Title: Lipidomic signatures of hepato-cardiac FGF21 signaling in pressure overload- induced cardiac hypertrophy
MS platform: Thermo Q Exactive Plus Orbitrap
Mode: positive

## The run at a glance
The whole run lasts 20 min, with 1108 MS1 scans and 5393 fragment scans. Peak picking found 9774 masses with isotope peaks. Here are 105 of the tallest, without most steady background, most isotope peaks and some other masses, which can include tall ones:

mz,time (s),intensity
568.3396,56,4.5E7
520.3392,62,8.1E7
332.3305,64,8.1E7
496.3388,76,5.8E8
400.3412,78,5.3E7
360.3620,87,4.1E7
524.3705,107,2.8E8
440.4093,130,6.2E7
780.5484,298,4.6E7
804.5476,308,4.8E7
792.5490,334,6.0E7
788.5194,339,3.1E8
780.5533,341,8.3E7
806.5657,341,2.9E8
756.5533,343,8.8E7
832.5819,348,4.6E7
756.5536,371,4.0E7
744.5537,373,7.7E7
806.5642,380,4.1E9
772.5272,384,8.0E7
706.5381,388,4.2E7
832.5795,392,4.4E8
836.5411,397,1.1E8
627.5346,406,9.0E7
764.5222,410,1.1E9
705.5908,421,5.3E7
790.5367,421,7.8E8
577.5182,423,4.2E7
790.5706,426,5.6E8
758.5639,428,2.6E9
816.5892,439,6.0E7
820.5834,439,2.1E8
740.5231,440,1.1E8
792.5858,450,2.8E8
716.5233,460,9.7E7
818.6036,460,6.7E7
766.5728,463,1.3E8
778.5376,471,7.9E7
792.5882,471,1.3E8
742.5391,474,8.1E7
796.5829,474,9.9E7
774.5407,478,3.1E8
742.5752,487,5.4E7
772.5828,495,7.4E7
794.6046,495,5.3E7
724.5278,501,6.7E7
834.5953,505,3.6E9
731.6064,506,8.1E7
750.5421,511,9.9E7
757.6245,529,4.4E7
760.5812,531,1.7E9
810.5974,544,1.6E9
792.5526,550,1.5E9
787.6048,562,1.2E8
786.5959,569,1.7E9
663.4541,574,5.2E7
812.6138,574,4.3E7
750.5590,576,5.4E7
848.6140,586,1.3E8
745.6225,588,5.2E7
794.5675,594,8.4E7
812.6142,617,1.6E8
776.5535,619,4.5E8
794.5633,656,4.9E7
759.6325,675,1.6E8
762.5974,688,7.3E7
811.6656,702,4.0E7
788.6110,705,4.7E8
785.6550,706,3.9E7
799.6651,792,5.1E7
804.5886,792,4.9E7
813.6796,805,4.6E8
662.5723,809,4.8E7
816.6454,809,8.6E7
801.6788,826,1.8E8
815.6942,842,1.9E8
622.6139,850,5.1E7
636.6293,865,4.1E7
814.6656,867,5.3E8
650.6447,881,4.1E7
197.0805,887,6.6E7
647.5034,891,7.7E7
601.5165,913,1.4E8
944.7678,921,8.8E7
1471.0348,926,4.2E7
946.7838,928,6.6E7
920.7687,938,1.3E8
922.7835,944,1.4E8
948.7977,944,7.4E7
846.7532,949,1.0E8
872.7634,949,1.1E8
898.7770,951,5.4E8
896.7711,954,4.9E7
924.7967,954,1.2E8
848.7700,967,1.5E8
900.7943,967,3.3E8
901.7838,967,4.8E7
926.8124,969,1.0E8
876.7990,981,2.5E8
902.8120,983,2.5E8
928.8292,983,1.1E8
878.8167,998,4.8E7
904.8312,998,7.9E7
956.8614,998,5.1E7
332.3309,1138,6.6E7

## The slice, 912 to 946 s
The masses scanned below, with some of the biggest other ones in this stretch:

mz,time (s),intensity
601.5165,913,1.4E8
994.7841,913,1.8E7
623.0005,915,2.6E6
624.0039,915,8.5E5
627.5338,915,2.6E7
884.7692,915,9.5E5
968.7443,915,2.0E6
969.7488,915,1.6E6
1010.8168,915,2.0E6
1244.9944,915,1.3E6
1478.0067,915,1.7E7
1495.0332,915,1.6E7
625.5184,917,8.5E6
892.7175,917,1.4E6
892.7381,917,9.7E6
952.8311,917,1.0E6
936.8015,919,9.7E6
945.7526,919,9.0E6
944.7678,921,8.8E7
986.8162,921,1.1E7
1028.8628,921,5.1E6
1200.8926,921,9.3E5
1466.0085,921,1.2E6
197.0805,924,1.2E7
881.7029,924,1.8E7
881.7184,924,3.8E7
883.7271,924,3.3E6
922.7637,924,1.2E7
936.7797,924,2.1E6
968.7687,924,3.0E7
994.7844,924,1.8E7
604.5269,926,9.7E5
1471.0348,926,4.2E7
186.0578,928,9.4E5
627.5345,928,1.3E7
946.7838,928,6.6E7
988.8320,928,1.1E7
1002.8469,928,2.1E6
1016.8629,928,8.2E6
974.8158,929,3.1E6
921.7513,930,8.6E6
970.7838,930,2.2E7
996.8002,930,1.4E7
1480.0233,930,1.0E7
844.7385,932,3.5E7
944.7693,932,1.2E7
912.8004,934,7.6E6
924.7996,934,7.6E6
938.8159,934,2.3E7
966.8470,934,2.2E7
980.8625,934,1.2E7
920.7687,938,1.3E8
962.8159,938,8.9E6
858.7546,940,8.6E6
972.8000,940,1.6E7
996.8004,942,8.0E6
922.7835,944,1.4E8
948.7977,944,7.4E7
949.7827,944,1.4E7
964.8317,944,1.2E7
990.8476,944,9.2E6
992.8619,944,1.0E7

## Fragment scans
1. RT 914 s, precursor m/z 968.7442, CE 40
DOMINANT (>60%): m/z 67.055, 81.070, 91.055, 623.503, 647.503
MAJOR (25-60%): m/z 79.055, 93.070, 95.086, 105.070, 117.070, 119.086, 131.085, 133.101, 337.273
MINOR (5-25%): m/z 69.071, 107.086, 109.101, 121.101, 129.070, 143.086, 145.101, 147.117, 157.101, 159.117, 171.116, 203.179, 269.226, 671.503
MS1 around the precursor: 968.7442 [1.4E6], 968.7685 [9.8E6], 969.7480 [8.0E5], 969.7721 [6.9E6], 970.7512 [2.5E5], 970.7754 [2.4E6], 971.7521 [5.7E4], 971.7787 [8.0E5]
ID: By mass alone: 159.117 C12H15+, 157.101 C12H13+, 147.117 C11H15+, 145.101 C11H13+, 143.086 C11H11+, 133.101 C10H13+, 131.085 C10H11+, 129.070 C10H9+, 121.101 C9H13+, 119.086 C9H11+, 117.070 C9H9+, 109.101 C8H13+, 107.086 C8H11+, 105.070 C8H9+, 95.086 C7H11+, 93.070 C7H9+, 91.055 C7H7+, 81.070 C6H9+, 79.055 C6H7+, 69.071 C5H9+, 67.055 C5H7+. Possible markers: 91.055 (benzyl or tropylium). The spectrum may be mixed.

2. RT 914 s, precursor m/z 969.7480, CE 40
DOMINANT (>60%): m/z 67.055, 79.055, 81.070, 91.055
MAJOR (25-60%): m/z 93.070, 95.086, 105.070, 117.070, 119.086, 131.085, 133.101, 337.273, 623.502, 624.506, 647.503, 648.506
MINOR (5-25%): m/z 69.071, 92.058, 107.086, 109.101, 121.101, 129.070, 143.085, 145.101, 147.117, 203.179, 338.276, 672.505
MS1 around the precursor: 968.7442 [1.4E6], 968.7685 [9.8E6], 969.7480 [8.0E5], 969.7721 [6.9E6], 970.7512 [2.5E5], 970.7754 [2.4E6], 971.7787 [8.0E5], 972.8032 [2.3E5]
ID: By mass alone: 147.117 C11H15+, 145.101 C11H13+, 143.085 C11H11+, 133.101 C10H13+, 131.085 C10H11+, 129.070 C10H9+, 121.101 C9H13+, 119.086 C9H11+, 117.070 C9H9+, 109.101 C8H13+, 107.086 C8H11+, 105.070 C8H9+, 95.086 C7H11+, 93.070 C7H9+, 91.055 C7H7+, 81.070 C6H9+, 79.055 C6H7+, 69.071 C5H9+, 67.055 C5H7+. Possible markers: 91.055 (benzyl or tropylium). The spectrum may be mixed.

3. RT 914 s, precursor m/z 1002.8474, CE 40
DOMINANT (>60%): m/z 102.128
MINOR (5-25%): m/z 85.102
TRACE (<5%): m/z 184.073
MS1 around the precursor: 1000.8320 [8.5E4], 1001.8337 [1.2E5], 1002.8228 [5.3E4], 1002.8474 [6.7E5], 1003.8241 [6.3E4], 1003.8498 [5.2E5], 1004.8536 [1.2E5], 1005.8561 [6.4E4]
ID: By mass alone: 102.128 C6H16N+, 85.102 C6H13+.

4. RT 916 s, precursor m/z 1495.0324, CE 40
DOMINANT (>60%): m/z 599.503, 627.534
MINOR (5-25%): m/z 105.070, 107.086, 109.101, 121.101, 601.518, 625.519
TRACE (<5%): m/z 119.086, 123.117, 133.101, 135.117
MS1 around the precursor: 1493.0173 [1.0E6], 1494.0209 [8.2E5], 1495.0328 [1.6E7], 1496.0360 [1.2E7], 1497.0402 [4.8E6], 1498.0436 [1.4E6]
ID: Ion formula probably C83H150NO17P2+. Much of the strong signal is not assigned to this ion.

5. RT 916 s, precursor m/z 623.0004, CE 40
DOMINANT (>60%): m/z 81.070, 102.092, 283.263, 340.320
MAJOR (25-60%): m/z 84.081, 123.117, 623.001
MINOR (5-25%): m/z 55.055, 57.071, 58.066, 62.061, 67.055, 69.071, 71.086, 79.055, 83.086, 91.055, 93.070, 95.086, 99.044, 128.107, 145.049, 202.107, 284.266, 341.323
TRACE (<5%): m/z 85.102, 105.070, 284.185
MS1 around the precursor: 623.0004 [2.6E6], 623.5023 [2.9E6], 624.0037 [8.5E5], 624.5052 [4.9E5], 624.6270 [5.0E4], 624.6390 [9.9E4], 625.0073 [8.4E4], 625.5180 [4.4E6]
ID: By mass alone: 123.117 C9H15+, 95.086 C7H11+, 93.070 C7H9+, 91.055 C7H7+, 84.081 C5H10N+, 83.086 C6H11+, 81.070 C6H9+, 79.055 C6H7+, 71.086 C5H11+, 69.071 C5H9+, 67.055 C5H7+, 62.061 C2H8NO+, 58.066 C3H8N+, 57.071 C4H9+, 55.055 C4H7+. Possible markers: 84.081 (lysine or pipecolate immonium).

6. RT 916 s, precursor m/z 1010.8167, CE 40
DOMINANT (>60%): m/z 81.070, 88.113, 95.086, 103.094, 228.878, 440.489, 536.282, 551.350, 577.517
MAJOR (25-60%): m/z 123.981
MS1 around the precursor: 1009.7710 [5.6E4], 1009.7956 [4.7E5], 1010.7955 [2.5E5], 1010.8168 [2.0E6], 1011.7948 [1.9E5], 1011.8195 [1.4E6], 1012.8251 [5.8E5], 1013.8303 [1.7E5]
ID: Ion formula probably C66H108NO6+.

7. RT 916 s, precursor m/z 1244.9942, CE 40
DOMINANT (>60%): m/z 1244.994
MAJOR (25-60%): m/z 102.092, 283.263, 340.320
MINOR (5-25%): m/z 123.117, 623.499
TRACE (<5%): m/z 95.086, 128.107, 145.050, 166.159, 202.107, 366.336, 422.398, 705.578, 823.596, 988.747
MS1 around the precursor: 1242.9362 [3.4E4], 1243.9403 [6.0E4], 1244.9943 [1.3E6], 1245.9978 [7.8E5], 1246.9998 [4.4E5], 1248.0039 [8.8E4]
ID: By mass alone: 123.117 C9H15+, 95.086 C7H11+.

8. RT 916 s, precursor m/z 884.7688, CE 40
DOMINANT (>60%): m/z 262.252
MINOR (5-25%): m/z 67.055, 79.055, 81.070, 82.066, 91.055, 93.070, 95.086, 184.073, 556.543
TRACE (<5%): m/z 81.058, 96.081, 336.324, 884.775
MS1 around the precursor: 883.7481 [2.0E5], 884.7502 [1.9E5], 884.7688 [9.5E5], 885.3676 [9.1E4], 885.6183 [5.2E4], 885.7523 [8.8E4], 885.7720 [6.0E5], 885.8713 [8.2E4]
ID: Probably HexCer 50:3;O2, C56H105NO8, as [M+H-2H2O]+.
Peaks: 67.055 = C5H7+; 79.055 = C6H7+; 81.070 = C6H9+; 82.066 = C5H8N+; 91.055 = C7H7+; 93.070 = C7H9+; 95.086 = C7H11+; 96.081 = C6H10N+; 262.252 = C18H32N+; 884.775 = C56H102NO6+ precursor

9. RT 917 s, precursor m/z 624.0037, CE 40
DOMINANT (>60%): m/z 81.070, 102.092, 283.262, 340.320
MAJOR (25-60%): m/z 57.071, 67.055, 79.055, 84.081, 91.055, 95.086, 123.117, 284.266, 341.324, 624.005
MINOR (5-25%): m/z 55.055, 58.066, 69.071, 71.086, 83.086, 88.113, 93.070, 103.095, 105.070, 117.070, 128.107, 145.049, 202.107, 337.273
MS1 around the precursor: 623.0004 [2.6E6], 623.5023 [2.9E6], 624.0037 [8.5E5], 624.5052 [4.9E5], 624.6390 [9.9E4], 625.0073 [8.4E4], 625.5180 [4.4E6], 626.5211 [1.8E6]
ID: By mass alone: 123.117 C9H15+, 117.070 C9H9+, 105.070 C8H9+, 95.086 C7H11+, 93.070 C7H9+, 91.055 C7H7+, 88.113 C5H14N+, 84.081 C5H10N+, 83.086 C6H11+, 81.070 C6H9+, 79.055 C6H7+, 71.086 C5H11+, 69.071 C5H9+, 67.055 C5H7+, 58.066 C3H8N+, 57.071 C4H9+, 55.055 C4H7+. Possible markers: 91.055 (benzyl or tropylium), 84.081 (lysine or pipecolate immonium).

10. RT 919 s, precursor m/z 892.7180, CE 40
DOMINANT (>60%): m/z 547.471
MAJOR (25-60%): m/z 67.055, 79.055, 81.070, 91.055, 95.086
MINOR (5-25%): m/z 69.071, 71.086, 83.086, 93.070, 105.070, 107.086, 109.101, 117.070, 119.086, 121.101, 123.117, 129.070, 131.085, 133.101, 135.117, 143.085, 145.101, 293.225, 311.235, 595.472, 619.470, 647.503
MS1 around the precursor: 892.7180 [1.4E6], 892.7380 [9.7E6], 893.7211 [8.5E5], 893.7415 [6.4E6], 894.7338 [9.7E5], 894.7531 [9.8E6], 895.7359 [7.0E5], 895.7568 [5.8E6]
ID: By mass alone: 145.101 C11H13+, 143.085 C11H11+, 135.117 C10H15+, 133.101 C10H13+, 131.085 C10H11+, 129.070 C10H9+, 123.117 C9H15+, 121.101 C9H13+, 119.086 C9H11+, 117.070 C9H9+, 109.101 C8H13+, 107.086 C8H11+, 105.070 C8H9+, 95.086 C7H11+, 93.070 C7H9+, 91.055 C7H7+, 83.086 C6H11+, 81.070 C6H9+, 79.055 C6H7+, 71.086 C5H11+, 69.071 C5H9+, 67.055 C5H7+. Possible markers: 91.055 (benzyl or tropylium). The spectrum may be mixed.

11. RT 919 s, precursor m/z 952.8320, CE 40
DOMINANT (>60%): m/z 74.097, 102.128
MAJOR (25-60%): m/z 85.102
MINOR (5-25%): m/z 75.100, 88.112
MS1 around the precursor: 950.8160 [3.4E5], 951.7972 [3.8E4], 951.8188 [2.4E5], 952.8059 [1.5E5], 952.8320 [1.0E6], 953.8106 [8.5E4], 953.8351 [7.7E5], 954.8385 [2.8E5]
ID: Ion formula probably C61H110NO6+.
Peaks: 85.102 = C6H13+

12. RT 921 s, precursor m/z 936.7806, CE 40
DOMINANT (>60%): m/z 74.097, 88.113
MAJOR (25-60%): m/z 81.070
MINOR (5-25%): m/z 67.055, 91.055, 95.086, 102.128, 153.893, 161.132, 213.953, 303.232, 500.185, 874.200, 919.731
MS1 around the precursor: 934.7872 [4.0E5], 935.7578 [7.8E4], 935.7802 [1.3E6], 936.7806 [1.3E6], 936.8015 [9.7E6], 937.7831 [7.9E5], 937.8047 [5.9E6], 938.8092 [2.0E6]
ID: By mass alone: 102.128 C6H16N+, 95.086 C7H11+, 91.055 C7H7+, 88.113 C5H14N+, 81.070 C6H9+, 74.097 C4H12N+, 67.055 C5H7+. The spectrum may be mixed.

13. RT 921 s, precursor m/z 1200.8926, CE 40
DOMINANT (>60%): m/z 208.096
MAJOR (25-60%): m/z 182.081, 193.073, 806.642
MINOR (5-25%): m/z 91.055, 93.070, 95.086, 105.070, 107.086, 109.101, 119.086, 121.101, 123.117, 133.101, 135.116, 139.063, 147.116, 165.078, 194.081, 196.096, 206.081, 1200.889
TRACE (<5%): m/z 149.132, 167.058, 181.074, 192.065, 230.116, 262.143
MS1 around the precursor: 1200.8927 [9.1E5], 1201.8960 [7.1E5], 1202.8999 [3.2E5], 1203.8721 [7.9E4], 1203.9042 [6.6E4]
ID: By mass alone: 133.101 C10H13+, 123.117 C9H15+, 121.101 C9H13+, 119.086 C9H11+, 109.101 C8H13+, 107.086 C8H11+, 105.070 C8H9+, 95.086 C7H11+, 93.070 C7H9+, 91.055 C7H7+.

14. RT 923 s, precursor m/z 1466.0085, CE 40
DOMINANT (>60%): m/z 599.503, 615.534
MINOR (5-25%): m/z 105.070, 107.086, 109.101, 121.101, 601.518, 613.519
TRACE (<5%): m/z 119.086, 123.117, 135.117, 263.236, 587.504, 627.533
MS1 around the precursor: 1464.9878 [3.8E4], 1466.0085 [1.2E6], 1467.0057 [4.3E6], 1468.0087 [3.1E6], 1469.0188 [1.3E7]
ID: By mass alone: 121.101 C9H13+, 109.101 C8H13+, 107.086 C8H11+, 105.070 C8H9+.

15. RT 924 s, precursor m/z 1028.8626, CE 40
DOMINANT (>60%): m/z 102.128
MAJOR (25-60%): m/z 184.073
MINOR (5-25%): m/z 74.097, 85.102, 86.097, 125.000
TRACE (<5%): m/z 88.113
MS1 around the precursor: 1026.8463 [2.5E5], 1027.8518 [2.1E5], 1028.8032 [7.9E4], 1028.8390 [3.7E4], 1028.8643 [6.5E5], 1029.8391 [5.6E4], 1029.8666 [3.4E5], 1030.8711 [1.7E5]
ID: By mass alone: 102.128 C6H16N+, 86.097 C5H12N+, 85.102 C6H13+, 74.097 C4H12N+.

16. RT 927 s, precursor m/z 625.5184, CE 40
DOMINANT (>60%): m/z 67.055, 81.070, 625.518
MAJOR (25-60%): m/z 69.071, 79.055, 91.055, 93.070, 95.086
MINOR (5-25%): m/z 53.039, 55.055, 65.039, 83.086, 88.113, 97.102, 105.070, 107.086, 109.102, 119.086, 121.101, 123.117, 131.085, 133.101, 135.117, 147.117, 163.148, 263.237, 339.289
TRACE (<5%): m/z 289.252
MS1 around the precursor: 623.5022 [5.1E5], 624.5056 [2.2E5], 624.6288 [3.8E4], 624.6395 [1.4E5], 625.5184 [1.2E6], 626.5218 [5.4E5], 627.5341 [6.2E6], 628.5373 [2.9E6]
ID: Ion C41H69O4+, likely [M+H-H2O]+ of C41H70O5; structure open. Likely class: Glycerolipids.
Peaks: 53.039 = C4H5+; 55.055 = C4H7+; 65.039 = C5H5+; 67.055 = C5H7+; 69.071 = C5H9+; 79.055 = C6H7+; 81.070 = C6H9+; 83.086 = C6H11+; 91.055 = C7H7+; 93.070 = C7H9+; 95.086 = C7H11+; 97.102 = C7H13+; 105.070 = C8H9+; 107.086 = C8H11+; 109.102 = C8H13+; 119.086 = C9H11+; 121.101 = C9H13+; 123.117 = C9H15+; 131.085 = C10H11+; 133.101 = C10H13+; 135.117 = C10H15+; 147.117 = C11H15+; 163.148 = C12H19+; 263.237 = C18H31O+; 289.252 = C20H33O+; 339.289 = C21H39O3+; 625.518 = C41H69O4+ precursor

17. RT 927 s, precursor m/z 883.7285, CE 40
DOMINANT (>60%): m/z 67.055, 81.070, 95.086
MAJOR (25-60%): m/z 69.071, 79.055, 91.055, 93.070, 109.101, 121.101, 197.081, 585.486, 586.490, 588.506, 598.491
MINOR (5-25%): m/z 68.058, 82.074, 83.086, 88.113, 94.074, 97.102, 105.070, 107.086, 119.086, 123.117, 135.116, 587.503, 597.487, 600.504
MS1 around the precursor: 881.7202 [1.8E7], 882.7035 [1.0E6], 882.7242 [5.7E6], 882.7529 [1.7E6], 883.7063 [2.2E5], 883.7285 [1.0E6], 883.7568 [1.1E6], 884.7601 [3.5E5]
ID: By mass alone: 123.117 C9H15+, 121.101 C9H13+, 119.086 C9H11+, 109.101 C8H13+, 107.086 C8H11+, 105.070 C8H9+, 97.102 C7H13+, 95.086 C7H11+, 93.070 C7H9+, 91.055 C7H7+, 88.113 C5H14N+, 83.086 C6H11+, 81.070 C6H9+, 79.055 C6H7+, 69.071 C5H9+, 67.055 C5H7+. Possible markers: 91.055 (benzyl or tropylium). The spectrum may be mixed.

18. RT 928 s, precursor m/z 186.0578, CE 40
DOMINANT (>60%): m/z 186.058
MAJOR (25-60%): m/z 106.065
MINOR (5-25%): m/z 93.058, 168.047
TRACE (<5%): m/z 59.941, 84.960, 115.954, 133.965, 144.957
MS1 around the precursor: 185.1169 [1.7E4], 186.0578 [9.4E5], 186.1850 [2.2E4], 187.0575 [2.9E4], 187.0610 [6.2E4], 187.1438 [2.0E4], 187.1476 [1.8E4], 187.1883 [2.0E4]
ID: Ion formula probably C8H12NO2S+. The call may need more than this one scan.
Peaks: 93.058 = C6H7N+•; 106.065 = C7H8N+ (CH4O2S lost); 168.047 = C8H10NOS+ (H2O lost); 186.058 = C8H12NO2S+ precursor

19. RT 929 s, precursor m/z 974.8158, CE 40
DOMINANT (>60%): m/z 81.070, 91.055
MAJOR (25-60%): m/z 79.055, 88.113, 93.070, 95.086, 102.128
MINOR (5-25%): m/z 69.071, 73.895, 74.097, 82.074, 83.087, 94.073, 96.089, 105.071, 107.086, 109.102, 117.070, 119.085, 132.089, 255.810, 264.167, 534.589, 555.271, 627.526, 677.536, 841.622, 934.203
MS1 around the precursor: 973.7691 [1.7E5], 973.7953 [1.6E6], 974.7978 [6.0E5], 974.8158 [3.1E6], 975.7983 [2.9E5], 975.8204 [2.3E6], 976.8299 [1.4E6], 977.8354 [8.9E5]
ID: Ion formula probably C63H108NO6+.
Peaks: 69.071 = C5H9+; 79.055 = C6H7+; 81.070 = C6H9+; 83.087 = C6H11+; 91.055 = C7H7+; 93.070 = C7H9+; 95.086 = C7H11+; 105.071 = C8H9+; 107.086 = C8H11+; 109.102 = C8H13+; 117.070 = C9H9+; 119.085 = C9H11+; 627.526 = C40H69NO4+•; 677.536 = C44H71NO4+•

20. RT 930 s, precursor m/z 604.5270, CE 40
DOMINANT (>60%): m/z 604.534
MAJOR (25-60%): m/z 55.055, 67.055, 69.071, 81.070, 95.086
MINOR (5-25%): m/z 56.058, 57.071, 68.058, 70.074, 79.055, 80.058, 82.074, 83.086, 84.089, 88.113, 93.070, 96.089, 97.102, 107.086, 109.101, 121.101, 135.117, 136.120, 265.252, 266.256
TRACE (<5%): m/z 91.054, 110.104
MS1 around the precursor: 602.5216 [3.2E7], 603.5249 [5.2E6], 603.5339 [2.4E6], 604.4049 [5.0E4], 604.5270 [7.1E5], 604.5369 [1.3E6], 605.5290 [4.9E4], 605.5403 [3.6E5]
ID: Formula candidates: C38H70NO4+, score 0.55. Under C38H70NO4+: fragments: 265.252 C18H33O+, 135.117 C10H15+, 121.101 C9H13+, 109.101 C8H13+, 107.086 C8H11+, 97.102 C7H13+, 95.086 C7H11+, 93.070 C7H9+, 91.054 C7H7+, 83.086 C6H11+, 81.070 C6H9+, 79.055 C6H7+, 69.071 C5H9+, 67.055 C5H7+, 57.071 C4H9+, 55.055 C4H7+. The spectrum may be mixed.

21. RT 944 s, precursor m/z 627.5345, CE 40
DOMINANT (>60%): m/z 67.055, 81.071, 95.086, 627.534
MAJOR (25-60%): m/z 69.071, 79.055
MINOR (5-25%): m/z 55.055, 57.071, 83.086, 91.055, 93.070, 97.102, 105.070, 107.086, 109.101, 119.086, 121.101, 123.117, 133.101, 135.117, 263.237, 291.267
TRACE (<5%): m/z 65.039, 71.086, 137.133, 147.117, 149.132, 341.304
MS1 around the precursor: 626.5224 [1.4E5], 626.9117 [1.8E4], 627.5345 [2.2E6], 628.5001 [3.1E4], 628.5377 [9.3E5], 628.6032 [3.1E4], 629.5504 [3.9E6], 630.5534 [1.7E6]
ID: Ion C41H71O4+, likely [M+H-H2O]+ of C41H72O5; structure open. Likely class: Glycerolipids.
Peaks: 55.055 = C4H7+; 57.071 = C4H9+; 65.039 = C5H5+; 67.055 = C5H7+; 69.071 = C5H9+; 71.086 = C5H11+; 79.055 = C6H7+; 81.071 = C6H9+; 83.086 = C6H11+; 91.055 = C7H7+; 93.070 = C7H9+; 95.086 = C7H11+; 97.102 = C7H13+; 105.070 = C8H9+; 107.086 = C8H11+; 109.101 = C8H13+; 119.086 = C9H11+; 121.101 = C9H13+; 123.117 = C9H15+; 133.101 = C10H13+; 135.117 = C10H15+; 137.133 = C10H17+; 147.117 = C11H15+; 149.132 = C11H17+; 263.237 = C18H31O+; 291.267 = C20H35O+; 341.304 = C21H41O3+; 627.534 = C41H71O4+ precursor

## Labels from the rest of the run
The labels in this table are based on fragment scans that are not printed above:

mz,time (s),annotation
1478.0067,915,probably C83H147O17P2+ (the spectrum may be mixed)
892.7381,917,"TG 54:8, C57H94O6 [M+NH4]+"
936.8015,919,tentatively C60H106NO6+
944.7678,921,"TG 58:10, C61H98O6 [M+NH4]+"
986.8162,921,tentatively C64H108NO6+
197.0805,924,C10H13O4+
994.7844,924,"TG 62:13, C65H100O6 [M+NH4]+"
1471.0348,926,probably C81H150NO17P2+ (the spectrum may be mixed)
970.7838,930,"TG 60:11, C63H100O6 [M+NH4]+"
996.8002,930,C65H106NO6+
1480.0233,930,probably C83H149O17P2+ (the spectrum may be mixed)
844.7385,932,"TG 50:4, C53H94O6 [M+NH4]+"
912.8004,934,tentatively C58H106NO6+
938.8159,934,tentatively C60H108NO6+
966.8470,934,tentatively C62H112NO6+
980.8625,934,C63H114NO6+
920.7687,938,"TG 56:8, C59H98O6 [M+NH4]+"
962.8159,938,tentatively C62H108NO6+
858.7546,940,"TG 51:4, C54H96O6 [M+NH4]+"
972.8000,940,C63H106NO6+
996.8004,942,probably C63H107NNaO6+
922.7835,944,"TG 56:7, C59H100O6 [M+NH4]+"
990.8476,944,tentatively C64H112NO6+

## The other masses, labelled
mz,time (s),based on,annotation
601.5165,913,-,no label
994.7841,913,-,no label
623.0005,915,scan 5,no label
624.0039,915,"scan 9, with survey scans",probably an isotope peak of 623.0005
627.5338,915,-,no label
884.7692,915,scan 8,"likely HexCer 50:3;O2, C56H105NO8 [M+H-2H2O]+"
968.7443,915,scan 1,no label
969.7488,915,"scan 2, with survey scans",probably an isotope peak of 968.7443
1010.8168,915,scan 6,tentatively C66H108NO6+
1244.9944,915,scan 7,no label
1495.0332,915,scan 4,tentatively C83H150NO17P2+ (the spectrum may be mixed)
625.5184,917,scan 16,probably C41H70O5 [M+H-H2O]+
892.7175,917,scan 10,no label
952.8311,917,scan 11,tentatively C61H110NO6+
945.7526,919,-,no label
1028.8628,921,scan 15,no label
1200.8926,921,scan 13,no label
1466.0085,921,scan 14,no label
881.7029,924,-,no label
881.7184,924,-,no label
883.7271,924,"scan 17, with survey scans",probably an isotope peak of 881.7184
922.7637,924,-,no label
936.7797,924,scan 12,no label
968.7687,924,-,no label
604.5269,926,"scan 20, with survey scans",probably an isotope peak of 601.5187
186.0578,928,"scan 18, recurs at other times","tentatively C8H12NO2S+ (perhaps background, or a peak's tail)"
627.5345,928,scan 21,probably C41H72O5 [M+H-H2O]+
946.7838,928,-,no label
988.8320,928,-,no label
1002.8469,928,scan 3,no label
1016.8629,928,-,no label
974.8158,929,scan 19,tentatively C63H108NO6+
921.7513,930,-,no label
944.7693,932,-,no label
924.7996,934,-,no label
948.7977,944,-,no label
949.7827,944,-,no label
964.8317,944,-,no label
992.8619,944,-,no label